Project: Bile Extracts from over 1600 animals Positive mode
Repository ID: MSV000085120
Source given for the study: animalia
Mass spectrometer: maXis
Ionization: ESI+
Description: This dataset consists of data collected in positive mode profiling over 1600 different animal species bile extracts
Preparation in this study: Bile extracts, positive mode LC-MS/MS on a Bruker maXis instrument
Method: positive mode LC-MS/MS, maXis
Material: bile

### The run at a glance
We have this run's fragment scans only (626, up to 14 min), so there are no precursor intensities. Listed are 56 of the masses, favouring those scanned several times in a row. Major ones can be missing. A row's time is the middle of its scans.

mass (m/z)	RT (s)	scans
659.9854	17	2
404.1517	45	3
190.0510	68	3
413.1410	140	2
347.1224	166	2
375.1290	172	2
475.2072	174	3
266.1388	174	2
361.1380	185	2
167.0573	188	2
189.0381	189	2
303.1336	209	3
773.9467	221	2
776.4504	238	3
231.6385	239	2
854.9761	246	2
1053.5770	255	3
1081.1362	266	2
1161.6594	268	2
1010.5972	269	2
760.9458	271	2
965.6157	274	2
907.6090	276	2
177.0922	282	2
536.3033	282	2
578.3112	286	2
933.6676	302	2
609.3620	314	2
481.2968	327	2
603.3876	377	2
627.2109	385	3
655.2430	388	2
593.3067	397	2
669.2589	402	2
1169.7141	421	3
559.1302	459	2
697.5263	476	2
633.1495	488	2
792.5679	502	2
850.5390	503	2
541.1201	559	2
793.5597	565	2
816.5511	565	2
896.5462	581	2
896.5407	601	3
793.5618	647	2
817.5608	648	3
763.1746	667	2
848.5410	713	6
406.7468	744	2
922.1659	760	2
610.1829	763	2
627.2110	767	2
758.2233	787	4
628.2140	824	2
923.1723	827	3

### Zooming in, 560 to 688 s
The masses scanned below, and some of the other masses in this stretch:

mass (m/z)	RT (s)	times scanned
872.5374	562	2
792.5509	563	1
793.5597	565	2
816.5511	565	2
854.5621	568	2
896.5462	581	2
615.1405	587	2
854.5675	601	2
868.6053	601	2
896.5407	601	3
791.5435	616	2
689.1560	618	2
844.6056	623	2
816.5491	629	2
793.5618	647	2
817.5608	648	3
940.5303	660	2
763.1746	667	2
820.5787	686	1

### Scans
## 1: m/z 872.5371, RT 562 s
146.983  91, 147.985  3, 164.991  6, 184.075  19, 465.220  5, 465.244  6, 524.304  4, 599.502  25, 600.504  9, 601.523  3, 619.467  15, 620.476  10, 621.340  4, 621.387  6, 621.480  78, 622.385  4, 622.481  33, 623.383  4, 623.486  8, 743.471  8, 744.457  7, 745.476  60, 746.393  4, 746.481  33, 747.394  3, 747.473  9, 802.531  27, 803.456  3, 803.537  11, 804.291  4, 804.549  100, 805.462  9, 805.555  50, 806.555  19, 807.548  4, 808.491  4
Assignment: Ion formula probably C47H80NNaO10P+. This ion alone may not settle the call. Estimated probability 0.53.
Fragment ions: 146.983 C2H5NaO4P+

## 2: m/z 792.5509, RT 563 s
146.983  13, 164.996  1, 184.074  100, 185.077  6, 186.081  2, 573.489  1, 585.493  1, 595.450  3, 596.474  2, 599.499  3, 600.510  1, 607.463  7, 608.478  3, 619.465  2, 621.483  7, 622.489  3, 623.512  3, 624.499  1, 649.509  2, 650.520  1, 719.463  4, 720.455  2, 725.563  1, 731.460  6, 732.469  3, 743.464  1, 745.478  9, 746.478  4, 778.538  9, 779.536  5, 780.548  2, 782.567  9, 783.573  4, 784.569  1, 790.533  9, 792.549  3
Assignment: Ion formula probably C45H79NO8P+. Estimated probability 0.54.
Fragment ions: 184.074 C5H15NO4P+ | 621.483 C34H70O7P+ | 719.463 C41H68O8P+ | 778.538 C44H77NO8P+ | 792.549 C45H79NO8P+ precursor

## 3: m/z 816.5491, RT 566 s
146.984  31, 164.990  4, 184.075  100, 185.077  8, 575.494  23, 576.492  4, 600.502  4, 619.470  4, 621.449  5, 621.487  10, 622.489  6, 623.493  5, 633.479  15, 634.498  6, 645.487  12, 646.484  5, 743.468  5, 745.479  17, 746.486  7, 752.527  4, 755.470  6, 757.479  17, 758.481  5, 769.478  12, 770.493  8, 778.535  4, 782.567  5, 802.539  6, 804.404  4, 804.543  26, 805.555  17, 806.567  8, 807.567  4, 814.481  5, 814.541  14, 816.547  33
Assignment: Ion C47H79NO8P+, likely [M+H]+ of C47H78NO8P; structure open. Estimated probability 0.70.
Fragment ions: 146.984 C4H4O4P+ | 184.075 C5H15NO4P+ | 600.502 C38H66NO4+ | 743.468 C43H68O8P+ | 745.479 C43H70O8P+ | 757.479 C44H70O8P+ | 802.539 C46H77NO8P+

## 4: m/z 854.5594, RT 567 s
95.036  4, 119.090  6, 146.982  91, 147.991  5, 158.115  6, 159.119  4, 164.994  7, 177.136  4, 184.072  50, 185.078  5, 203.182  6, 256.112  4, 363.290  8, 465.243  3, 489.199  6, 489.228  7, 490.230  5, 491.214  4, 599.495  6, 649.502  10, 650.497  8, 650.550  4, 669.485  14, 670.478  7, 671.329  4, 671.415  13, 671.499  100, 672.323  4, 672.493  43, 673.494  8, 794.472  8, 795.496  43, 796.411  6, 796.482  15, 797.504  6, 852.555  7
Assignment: Ion C48H82NNaO8P+, likely [M+Na]+ of C48H82NO8P; structure open. This scan alone may not settle the call. Estimated probability 0.91.
Fragment ions: 146.982 C2H5NaO4P+ | 164.994 C2H7NaO5P+ | 489.199 C24H35NaO7P+ | 671.415 C39H60O7P+ | 795.496 C45H73NaO8P+

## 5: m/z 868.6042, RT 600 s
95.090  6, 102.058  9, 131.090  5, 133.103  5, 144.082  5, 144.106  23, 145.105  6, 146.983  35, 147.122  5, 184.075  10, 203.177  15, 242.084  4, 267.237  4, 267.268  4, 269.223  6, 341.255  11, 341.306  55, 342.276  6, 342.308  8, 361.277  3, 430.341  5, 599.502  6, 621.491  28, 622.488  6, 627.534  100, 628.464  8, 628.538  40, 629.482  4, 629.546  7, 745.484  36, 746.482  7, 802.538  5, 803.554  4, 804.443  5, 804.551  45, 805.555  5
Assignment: Ion formula probably C48H87NO10P+. Estimated probability 0.76.
Fragment ions: 133.103 C10H13+ | 267.268 C18H35O+ | 341.306 C21H41O3+ | 802.538 C46H77NO8P+ | 804.551 C46H79NO8P+

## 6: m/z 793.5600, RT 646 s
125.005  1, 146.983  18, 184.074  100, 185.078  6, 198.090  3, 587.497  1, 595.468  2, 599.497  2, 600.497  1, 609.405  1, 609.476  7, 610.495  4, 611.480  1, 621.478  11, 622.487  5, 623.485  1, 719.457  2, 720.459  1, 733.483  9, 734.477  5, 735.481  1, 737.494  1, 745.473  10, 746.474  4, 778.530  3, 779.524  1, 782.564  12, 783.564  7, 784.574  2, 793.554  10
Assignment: Ion formula probably C45H79NO8P+.

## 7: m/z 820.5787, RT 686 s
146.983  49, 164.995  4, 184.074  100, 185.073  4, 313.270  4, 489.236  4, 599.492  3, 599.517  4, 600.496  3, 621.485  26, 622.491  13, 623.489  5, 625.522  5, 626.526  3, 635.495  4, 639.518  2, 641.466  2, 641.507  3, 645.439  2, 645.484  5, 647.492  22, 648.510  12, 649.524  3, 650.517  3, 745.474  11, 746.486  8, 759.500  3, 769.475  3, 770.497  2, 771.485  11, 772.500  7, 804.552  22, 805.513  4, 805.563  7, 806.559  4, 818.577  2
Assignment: Ion C47H83NO8P+, likely [M+H]+ of C47H82NO8P; structure open. Estimated probability 0.78. Class: Glycerophospholipids.
Fragment ions: 146.983 C4H4O4P+ | 164.995 C4H6O5P+ | 184.074 C5H15NO4P+ | 599.517 C36H72O4P+ | 621.485 C34H70O7P+ | 645.484 C36H70O7P+ | 804.552 C46H79NO8P+

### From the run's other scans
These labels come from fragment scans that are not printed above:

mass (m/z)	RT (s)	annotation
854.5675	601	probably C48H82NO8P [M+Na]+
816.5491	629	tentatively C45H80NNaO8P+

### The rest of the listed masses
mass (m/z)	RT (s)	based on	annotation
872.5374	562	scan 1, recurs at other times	tentatively C47H80NNaO10P+ (perhaps background, or a peak's tail)
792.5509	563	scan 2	tentatively C45H79NO8P+
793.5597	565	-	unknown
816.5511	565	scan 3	probably C47H78NO8P [M+H]+
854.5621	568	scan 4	probably C48H82NO8P [M+Na]+
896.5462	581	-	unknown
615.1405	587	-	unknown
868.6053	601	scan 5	tentatively C48H87NO10P+
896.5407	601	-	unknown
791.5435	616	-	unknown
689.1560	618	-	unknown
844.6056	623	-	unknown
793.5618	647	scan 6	perhaps an isotope peak of C45H79NO8P+
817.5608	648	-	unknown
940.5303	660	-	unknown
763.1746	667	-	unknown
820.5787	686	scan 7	probably C47H82NO8P [M+H]+